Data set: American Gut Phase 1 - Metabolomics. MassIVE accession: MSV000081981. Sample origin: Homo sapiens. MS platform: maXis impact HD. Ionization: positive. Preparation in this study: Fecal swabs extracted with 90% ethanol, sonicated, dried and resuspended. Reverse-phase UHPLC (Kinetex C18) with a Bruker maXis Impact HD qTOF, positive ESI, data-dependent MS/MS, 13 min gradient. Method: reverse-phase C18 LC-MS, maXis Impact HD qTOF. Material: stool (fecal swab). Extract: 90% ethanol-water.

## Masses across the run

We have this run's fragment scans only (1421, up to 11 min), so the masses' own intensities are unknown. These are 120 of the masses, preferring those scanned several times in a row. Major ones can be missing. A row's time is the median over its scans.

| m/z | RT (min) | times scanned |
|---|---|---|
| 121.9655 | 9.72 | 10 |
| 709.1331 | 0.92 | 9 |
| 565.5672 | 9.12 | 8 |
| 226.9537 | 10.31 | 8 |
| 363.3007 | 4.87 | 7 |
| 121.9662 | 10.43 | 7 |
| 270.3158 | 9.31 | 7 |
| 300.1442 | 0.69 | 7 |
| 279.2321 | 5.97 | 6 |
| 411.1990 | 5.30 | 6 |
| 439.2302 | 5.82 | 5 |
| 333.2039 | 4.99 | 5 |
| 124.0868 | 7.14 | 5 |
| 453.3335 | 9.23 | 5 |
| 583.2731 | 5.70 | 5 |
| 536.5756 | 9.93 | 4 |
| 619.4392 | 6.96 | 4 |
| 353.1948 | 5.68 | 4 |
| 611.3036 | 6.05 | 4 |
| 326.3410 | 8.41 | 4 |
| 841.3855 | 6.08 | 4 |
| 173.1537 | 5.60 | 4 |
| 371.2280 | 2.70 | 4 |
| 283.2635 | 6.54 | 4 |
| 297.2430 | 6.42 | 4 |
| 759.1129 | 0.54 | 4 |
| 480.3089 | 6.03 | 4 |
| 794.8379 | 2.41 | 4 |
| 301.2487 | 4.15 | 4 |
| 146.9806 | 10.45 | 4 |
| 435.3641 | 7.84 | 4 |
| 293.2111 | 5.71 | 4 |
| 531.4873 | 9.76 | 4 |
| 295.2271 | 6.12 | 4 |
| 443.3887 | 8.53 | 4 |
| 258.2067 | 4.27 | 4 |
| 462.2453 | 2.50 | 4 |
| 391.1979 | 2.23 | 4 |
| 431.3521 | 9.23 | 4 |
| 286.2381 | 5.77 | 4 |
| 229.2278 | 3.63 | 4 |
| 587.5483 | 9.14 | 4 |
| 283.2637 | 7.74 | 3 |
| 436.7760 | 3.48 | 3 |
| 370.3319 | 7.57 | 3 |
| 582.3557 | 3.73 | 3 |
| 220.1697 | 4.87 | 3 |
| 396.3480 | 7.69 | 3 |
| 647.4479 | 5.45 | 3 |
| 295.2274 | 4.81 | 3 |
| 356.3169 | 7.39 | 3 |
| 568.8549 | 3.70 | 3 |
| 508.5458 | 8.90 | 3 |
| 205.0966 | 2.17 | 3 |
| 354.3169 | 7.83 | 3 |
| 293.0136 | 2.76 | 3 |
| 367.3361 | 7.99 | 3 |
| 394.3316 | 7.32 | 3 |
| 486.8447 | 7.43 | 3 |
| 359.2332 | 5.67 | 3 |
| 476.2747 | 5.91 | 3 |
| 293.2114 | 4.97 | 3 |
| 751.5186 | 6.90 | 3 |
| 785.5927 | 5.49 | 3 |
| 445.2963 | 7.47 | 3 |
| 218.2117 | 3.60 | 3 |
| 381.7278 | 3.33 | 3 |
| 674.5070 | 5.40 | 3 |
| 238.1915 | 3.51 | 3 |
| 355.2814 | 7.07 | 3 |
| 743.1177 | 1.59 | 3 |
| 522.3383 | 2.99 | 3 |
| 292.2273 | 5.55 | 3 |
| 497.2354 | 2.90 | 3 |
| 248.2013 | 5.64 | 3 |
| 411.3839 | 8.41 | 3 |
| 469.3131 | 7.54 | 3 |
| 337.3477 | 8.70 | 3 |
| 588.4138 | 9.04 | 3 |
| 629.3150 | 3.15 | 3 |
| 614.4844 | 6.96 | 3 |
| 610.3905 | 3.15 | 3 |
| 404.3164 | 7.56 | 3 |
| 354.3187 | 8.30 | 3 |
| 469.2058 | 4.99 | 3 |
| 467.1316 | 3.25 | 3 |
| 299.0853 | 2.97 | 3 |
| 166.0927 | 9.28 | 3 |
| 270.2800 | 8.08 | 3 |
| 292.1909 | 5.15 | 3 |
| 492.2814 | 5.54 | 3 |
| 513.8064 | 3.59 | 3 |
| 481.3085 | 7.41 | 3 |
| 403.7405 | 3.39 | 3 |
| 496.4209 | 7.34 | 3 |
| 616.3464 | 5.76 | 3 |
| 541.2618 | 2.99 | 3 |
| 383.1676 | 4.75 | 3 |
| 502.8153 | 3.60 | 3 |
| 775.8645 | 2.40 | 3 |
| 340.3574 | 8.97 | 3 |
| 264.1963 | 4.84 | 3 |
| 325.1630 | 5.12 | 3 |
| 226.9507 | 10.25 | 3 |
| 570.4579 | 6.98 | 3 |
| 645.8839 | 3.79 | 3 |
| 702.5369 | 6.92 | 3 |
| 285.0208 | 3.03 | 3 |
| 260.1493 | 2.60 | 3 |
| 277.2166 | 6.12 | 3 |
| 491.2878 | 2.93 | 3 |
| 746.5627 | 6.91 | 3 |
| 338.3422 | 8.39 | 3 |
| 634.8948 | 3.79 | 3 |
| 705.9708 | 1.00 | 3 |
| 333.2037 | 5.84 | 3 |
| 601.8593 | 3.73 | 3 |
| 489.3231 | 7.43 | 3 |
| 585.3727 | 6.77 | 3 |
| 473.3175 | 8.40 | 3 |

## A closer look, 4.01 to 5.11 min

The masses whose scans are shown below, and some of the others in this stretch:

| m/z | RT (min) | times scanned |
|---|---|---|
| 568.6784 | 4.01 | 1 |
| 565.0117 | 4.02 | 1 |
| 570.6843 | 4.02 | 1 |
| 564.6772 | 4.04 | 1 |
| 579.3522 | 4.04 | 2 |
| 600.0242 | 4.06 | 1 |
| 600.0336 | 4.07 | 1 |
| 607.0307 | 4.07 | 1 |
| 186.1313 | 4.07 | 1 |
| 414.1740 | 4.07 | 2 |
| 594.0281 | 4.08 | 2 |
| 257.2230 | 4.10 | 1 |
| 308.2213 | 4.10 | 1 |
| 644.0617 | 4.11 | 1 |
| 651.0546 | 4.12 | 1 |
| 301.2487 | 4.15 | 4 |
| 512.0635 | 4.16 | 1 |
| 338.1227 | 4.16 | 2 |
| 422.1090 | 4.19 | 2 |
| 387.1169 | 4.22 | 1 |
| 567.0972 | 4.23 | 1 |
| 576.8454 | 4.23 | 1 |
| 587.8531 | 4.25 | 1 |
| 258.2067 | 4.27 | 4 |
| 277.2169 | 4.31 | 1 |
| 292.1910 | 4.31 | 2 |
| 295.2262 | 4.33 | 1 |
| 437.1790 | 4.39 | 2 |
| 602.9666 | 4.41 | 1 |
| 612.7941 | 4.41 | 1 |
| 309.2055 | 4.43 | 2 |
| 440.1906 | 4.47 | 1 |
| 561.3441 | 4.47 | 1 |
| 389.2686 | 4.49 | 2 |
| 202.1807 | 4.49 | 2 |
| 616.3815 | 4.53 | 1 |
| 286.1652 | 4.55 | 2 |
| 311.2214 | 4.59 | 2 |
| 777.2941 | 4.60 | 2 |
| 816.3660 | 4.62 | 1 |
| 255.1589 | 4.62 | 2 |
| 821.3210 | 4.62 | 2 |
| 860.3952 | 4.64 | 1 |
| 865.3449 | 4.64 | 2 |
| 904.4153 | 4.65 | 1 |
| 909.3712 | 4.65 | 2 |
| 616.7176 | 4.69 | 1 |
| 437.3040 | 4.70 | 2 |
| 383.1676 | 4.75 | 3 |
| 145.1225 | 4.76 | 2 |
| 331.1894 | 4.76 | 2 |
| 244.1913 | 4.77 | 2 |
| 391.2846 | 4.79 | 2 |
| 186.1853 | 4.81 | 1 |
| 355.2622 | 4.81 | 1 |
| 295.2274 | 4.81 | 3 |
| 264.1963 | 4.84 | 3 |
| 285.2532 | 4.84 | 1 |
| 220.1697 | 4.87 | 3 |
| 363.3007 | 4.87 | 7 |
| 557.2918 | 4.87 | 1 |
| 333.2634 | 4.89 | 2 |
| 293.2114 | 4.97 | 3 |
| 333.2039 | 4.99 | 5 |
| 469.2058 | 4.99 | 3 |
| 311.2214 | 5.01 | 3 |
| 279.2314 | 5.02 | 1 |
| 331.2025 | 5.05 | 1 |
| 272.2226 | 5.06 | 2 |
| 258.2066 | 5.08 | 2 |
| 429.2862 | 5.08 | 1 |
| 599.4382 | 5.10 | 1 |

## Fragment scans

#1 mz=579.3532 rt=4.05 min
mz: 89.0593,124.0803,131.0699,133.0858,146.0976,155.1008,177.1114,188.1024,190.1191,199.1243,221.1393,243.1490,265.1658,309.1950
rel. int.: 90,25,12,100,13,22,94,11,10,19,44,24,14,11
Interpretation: Ion formula probably C32H51O9+. This scan alone may not settle the call.
Assigned peaks: m/z 131.0699 C6H11O3+

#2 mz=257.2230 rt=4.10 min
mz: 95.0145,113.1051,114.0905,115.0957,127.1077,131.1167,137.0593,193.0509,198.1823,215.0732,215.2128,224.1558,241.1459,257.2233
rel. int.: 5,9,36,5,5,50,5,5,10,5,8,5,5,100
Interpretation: C14H29N2O2+; most likely C14H28N2O2 as [M+H]+. No structure assigned.

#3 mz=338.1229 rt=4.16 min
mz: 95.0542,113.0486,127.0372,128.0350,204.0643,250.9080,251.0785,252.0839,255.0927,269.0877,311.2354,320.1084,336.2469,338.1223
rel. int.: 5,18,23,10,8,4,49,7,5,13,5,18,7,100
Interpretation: Ion formula probably C15H15F3N5O+.
Possible structures for C15H14F3N5O [M+H]+ (probability): NC(N)=NC(=O)c1cnn(-c2ccccc2C(F)(F)F)c1C1CC1 (0.22); not listed (0.78)
Assigned peaks: m/z 127.0372 C4H6F3O+; m/z 251.0785 C13H10F3N2+ (loss of C2H5N3O); m/z 269.0877 C11H10F3N5+•; m/z 338.1223 C15H15F3N5O+ (precursor)

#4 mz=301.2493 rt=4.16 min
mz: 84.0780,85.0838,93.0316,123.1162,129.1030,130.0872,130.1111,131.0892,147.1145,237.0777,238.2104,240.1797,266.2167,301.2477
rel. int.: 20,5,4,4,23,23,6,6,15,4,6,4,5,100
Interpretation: Ion formula probably C16H33N2O3+.

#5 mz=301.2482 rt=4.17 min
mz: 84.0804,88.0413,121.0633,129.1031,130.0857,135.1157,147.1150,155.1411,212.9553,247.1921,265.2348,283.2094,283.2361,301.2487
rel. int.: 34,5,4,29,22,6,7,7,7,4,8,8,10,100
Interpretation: [M+H]+ of C16H32N2O3; a weak lead is Lys-C10:0, CCCCCCCCCC(=O)NC(CCCCN)C(=O)O or something close to it.

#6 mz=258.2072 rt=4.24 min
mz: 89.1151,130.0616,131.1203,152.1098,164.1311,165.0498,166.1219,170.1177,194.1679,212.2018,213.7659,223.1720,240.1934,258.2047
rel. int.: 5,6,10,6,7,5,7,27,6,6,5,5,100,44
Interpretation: Ion formula probably C14H28NO3+.

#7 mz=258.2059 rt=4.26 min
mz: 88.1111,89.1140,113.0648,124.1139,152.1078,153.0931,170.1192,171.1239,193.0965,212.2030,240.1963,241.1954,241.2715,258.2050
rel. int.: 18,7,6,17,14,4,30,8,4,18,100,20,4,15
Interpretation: Tentative formulas, best first: C14H28NO3+, score 0.54. The first would be C14H27NO3 as [M+H]+. Under C14H28NO3+: assigned ions: 240.1963 C14H26NO2+, 88.1111 C5H14N+.

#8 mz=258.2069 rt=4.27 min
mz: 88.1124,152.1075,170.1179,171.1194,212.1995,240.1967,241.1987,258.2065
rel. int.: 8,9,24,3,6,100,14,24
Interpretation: Ion formula probably C14H28NO3+. Another ion of the same compound would help confirm this.

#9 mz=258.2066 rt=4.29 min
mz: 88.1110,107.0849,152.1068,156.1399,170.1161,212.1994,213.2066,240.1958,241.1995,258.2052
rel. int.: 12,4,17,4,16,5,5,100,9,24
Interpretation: Ion formula probably C14H28NO3+. The call may need more than this one scan.
Assigned peaks: m/z 107.0849 C8H11+; m/z 240.1958 C14H26NO2+ (loss of H2O); m/z 258.2052 C14H28NO3+ (precursor)

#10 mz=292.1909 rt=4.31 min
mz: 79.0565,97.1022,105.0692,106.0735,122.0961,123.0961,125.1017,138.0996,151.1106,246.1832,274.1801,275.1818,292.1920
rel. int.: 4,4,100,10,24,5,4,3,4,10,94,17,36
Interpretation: Mass differences fit H2O to 274.1801. Tentative formulas, best first: C17H26NO3+, score 0.97. The first would be C17H25NO3 as [M+H]+. Under C17H26NO3+: assigned ions: 274.1801 C17H24NO2+, 122.0961 C8H12N+, 105.0692 C8H9+.

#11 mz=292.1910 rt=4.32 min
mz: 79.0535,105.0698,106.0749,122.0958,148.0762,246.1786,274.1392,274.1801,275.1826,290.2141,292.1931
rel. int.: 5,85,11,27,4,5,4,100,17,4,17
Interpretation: C17H26NO3+; most likely C17H25NO3 as [M+H]+. No structure assigned.
Possible structures for C17H25NO3 [M+H]+ (probability): 9-oxo-9-(2-phenylethylamino)nonanoic acid, O=C(O)CCCCCCCC(=O)NCCc1ccccc1 (in silico) (0.21); 9-hydroxy-8-oxo-N-(2-phenylethyl)nonanamide, O=C(CO)CCCCCCC(=O)NCCc1ccccc1 (0.05); not listed (0.74)
Assigned peaks: m/z 79.0535 C6H7+; m/z 105.0698 C8H9+ (loss of C9H17NO3); m/z 122.0958 C8H12N+ (loss of C9H14O3); m/z 274.1801 C17H24NO2+ (loss of H2O); m/z 292.1931 C17H26NO3+ (precursor)

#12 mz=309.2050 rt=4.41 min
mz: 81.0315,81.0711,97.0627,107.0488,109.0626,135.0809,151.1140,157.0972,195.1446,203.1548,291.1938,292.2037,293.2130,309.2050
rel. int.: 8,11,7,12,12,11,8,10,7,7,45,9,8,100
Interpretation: Ion formula probably C18H29O4+. This scan alone may not settle the call.

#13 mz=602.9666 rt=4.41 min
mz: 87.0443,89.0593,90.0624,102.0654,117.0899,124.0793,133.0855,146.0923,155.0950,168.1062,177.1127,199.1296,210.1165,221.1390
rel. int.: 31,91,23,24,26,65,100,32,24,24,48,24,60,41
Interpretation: Fragments with one fitting formula: 146.0923 C5H12N3O2+, 89.0593 C4H9O2+, 87.0443 C4H7O2+.

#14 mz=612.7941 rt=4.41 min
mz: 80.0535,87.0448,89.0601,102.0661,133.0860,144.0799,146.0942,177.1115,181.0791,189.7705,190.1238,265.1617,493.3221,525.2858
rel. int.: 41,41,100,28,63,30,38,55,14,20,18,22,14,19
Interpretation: Fragments with one fitting formula: 133.0860 C6H13O3+, 102.0661 C3H8N3O+, 89.0601 C4H9O2+.

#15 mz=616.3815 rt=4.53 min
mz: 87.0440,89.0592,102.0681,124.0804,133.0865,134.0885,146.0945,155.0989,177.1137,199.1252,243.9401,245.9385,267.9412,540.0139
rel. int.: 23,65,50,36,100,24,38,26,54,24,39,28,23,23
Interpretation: Fragments with one fitting formula: 89.0592 C4H9O2+, 87.0440 C4H7O2+.

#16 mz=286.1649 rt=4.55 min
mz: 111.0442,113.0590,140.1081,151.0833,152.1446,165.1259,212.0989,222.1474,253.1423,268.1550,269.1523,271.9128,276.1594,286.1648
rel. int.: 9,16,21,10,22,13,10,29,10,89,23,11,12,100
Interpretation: Ion formula probably C14H24NO5+.

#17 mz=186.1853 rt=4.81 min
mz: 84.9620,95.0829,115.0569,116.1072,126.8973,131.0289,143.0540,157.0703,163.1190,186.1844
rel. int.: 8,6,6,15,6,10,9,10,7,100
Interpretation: C11H24NO+; most likely C11H23NO as [M+H]+. No structure assigned.

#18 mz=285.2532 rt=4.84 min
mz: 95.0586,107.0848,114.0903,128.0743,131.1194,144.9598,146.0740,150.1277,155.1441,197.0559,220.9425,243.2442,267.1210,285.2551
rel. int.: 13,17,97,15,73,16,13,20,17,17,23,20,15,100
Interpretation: Ion formula probably C16H33N2O2+.

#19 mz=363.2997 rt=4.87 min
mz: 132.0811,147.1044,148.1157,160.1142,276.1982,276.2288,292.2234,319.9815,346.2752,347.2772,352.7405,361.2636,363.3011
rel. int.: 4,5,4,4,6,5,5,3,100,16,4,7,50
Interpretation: Ion formula probably C22H39N2O2+. This scan alone may not settle the call.
Assigned peaks: m/z 132.0811 C9H10N+; m/z 346.2752 C22H36NO2+ (loss of NH3); m/z 363.3011 C22H39N2O2+ (precursor)

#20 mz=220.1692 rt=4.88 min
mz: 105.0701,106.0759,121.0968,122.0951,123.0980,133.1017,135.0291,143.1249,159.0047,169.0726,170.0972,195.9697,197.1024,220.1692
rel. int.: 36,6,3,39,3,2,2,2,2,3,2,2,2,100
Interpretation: Fragments with one fitting formula: 133.1017 C10H13+, 105.0701 C8H9+.

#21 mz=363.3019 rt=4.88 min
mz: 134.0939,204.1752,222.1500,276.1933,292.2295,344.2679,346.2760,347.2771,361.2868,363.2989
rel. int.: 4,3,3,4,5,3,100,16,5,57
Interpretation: Ion formula probably C22H39N2O2+. This scan alone may not settle the call.

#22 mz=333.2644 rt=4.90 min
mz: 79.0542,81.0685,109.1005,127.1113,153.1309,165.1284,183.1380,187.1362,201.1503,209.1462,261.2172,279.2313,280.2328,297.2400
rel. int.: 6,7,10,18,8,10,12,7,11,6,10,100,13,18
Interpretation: The ion is C18H37O5+. This scan alone may not settle the call.
Possible structures for C18H36O5 [M+H]+ (probability): 9,10,12-trihydroxyoctadecanoic acid, CCCCCCC(O)CC(O)C(O)CCCCCCCC(=O)O (0.07); Isophloionolic acid, O=C(O)CCCCCCCC(O)C(O)CCCCCCCCO (0.06); 9,10,13-trihydroxystearic acid, CCCCCC(O)CCC(O)C(O)CCCCCCCC(=O)O (0.04); not listed (0.83)
Assigned peaks: m/z 79.0542 C6H7+; m/z 109.1005 C8H13+; m/z 127.1113 C8H15O+; m/z 183.1380 C11H19O2+; m/z 279.2313 C18H31O2+ (loss of 3 H2O)

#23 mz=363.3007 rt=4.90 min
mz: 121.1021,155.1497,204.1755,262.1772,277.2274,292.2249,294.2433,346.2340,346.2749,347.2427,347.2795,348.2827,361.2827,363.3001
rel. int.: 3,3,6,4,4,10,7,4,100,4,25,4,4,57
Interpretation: Tentative formulas, best first: C22H39N2O2+, score 0.90. The first would be C22H38N2O2 as [M+H]+. Under C22H39N2O2+: peaks explained: 346.2749 C22H36NO2+, 294.2433 C18H32NO2+, 204.1755 C14H22N+.

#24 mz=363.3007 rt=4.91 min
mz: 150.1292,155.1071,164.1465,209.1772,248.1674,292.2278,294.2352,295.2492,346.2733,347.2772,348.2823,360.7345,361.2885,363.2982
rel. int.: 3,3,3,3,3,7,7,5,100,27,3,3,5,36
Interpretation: Mass differences fit NH3 to 346.2733. Tentative formulas, best first: C22H39N2O2+, score 0.94. The first would be C22H38N2O2 as [M+H]+. Under C22H39N2O2+: assigned product ions: 346.2733 C22H36NO2+, 292.2278 C18H30NO2+.

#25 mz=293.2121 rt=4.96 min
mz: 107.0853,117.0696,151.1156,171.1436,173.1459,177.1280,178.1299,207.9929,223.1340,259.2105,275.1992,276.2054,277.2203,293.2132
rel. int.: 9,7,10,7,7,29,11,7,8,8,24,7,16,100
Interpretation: Fragments with one fitting formula: 117.0696 C9H9+, 107.0853 C8H11+.

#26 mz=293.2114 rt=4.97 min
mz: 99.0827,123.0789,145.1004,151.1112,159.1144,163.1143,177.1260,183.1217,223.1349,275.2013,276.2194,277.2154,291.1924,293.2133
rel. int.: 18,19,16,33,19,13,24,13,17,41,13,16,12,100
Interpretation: Mass differences fit H2O to 275.2013.

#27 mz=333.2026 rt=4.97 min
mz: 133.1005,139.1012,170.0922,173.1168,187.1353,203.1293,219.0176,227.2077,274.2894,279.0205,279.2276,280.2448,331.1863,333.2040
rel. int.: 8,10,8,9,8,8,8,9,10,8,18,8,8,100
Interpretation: Fragments with one fitting formula: 170.0922 C7H12N3O2+, 133.1005 C10H13+.

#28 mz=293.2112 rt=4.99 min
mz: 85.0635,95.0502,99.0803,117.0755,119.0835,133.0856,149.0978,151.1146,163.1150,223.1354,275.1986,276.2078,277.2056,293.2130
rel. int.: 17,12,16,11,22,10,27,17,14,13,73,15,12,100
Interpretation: Fragments with one fitting formula: 133.0856 C6H13O3+, 99.0803 C6H11O+.

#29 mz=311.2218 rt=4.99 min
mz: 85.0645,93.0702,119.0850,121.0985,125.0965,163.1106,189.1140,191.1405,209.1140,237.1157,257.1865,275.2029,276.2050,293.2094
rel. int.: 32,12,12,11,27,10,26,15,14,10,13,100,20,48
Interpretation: The ion is C18H31O4+. Another ion of the same compound would help confirm this.

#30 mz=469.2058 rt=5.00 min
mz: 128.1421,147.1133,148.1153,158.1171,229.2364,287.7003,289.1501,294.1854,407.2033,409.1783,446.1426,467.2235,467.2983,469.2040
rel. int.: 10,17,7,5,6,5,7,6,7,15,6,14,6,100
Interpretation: Ion formula probably C21H34NaO10+. This scan alone may not settle the call.

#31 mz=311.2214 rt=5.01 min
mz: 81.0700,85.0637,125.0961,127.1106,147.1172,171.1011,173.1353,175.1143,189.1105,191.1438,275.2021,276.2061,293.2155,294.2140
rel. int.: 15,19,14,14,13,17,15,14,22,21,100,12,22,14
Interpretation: Ion formula probably C18H31O4+.

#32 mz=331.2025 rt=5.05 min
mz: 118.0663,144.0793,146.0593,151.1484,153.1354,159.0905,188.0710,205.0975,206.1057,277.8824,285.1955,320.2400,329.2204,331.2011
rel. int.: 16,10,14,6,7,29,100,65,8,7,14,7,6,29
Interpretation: Mass differences fit CH2O2 to 285.1955. Tentative formulas, best first: C19H27N2O3+, score 0.60. The first would be C19H26N2O3 as [M+H]+. Under C19H27N2O3+: peaks explained: 285.1955 C18H25N2O+, 205.0975 C11H13N2O2+, 188.0710 C11H10NO2+, 151.1484 C11H19+, 146.0593 C9H8NO+. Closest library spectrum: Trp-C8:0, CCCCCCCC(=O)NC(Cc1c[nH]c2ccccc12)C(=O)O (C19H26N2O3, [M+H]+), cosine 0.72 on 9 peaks; too weak to name it.

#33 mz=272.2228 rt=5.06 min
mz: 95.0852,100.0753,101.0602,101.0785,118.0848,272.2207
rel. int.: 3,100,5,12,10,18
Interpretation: Ion formula probably C15H30NO3+. This scan alone may not settle the call.
Assigned peaks: m/z 100.0753 C5H10NO+ (loss of C10H20O2); m/z 101.0602 C5H9O2+ (loss of C10H21NO); m/z 272.2207 C15H30NO3+ (precursor)

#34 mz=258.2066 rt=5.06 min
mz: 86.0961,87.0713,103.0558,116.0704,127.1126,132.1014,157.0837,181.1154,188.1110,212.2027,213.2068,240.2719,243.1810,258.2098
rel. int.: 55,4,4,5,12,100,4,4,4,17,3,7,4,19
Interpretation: C14H28NO3+; most likely C14H27NO3 as [M+H]+. No structure assigned. Likely class: Carboxylic acids and derivatives. This scan alone may not settle the call.
Possible structures for C14H27NO3 [M+H]+ (probability): Leu-C8:0, CCCCCCCC(=O)NC(CC(C)C)C(=O)O (0.29); not listed (0.71)
Assigned peaks: m/z 86.0961 C5H12N+ (loss of C9H16O3); m/z 116.0704 C5H10NO2+ (loss of C9H18O); m/z 127.1126 C8H15O+ (loss of C6H13NO2); m/z 132.1014 C6H14NO2+ (loss of C8H14O)

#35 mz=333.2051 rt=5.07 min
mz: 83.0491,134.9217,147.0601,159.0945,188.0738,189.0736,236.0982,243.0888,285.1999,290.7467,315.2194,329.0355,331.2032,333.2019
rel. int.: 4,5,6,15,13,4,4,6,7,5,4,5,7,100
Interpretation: Fragments with one fitting formula: 83.0491 C5H7O+.

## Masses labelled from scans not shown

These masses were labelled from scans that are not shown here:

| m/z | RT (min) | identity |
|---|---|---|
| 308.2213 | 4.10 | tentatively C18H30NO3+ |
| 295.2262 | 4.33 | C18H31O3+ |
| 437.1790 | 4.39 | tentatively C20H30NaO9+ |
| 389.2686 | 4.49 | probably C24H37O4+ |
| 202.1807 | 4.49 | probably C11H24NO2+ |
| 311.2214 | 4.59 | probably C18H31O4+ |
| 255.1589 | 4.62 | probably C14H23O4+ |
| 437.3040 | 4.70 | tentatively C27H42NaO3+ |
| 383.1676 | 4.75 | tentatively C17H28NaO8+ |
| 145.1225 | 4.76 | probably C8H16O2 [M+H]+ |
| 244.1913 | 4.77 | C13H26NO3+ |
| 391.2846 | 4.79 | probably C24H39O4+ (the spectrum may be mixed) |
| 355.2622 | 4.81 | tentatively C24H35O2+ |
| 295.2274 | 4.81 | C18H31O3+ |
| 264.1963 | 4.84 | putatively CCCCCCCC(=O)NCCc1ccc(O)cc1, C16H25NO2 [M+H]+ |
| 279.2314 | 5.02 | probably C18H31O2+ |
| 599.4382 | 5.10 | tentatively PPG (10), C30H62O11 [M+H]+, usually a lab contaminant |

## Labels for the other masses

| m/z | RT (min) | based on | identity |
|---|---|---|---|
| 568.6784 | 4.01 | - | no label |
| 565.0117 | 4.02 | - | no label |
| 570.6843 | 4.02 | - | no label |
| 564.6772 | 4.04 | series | probably an ethoxylated polymer, one of a series 44.026 Da apart in neutral mass |
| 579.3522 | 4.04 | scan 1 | tentatively C32H51O9+, in a PEG-type series, so probably a contaminant |
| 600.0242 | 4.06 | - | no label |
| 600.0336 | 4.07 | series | probably an ethoxylated polymer, one of a series 44.026 Da apart in neutral mass |
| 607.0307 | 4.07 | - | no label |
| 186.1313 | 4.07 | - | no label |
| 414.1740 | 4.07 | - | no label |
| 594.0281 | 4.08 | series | probably an ethoxylated polymer, one of a series 44.026 Da apart in neutral mass |
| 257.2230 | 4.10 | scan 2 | probably C14H28N2O2 [M+H]+ |
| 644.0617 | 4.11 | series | probably an ethoxylated polymer, one of a series 44.026 Da apart in neutral mass |
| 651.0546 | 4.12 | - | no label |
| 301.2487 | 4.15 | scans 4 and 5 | tentatively Lys-C10:0 or an isomer, C16H32N2O3 [M+H]+ |
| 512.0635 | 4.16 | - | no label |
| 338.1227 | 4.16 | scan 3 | tentatively C15H15F3N5O+ |
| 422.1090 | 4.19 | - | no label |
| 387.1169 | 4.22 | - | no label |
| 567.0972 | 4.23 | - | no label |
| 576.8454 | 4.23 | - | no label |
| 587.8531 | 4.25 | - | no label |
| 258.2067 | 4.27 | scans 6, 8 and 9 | tentatively C14H28NO3+ |
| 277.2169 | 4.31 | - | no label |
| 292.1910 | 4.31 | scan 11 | probably C17H25NO3 [M+H]+ |
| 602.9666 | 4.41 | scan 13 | no label |
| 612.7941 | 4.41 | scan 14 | no label |
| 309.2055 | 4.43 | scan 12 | tentatively C18H29O4+ |
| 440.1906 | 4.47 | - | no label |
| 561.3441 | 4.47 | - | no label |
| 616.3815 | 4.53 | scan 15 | no label |
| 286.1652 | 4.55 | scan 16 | tentatively C14H24NO5+ |
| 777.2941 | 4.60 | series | probably an ethoxylated polymer, one of a series 44.026 Da apart in neutral mass |
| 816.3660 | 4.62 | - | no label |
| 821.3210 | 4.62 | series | probably an ethoxylated polymer, one of a series 44.026 Da apart in neutral mass |
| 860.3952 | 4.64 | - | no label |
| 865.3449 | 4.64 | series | probably an ethoxylated polymer, one of a series 44.026 Da apart in neutral mass |
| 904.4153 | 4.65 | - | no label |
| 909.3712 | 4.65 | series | probably an ethoxylated polymer, one of a series 44.026 Da apart in neutral mass |
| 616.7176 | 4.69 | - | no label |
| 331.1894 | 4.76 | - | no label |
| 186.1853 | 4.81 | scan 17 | probably C11H23NO [M+H]+ |
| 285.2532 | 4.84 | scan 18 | tentatively C16H33N2O2+ |
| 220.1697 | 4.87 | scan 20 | no label |
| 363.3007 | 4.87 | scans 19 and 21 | tentatively C22H39N2O2+ |
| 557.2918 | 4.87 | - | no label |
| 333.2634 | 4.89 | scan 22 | probably C18H37O5+ |
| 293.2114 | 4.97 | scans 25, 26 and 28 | no label |
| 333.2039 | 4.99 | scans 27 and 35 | no label |
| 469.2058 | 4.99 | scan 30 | tentatively C21H34NaO10+ |
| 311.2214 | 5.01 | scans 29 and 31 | probably C18H31O4+ |
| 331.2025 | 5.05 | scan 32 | no label |
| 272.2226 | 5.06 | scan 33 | tentatively C15H30NO3+ |
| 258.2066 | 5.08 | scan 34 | probably C14H27NO3 [M+H]+ |
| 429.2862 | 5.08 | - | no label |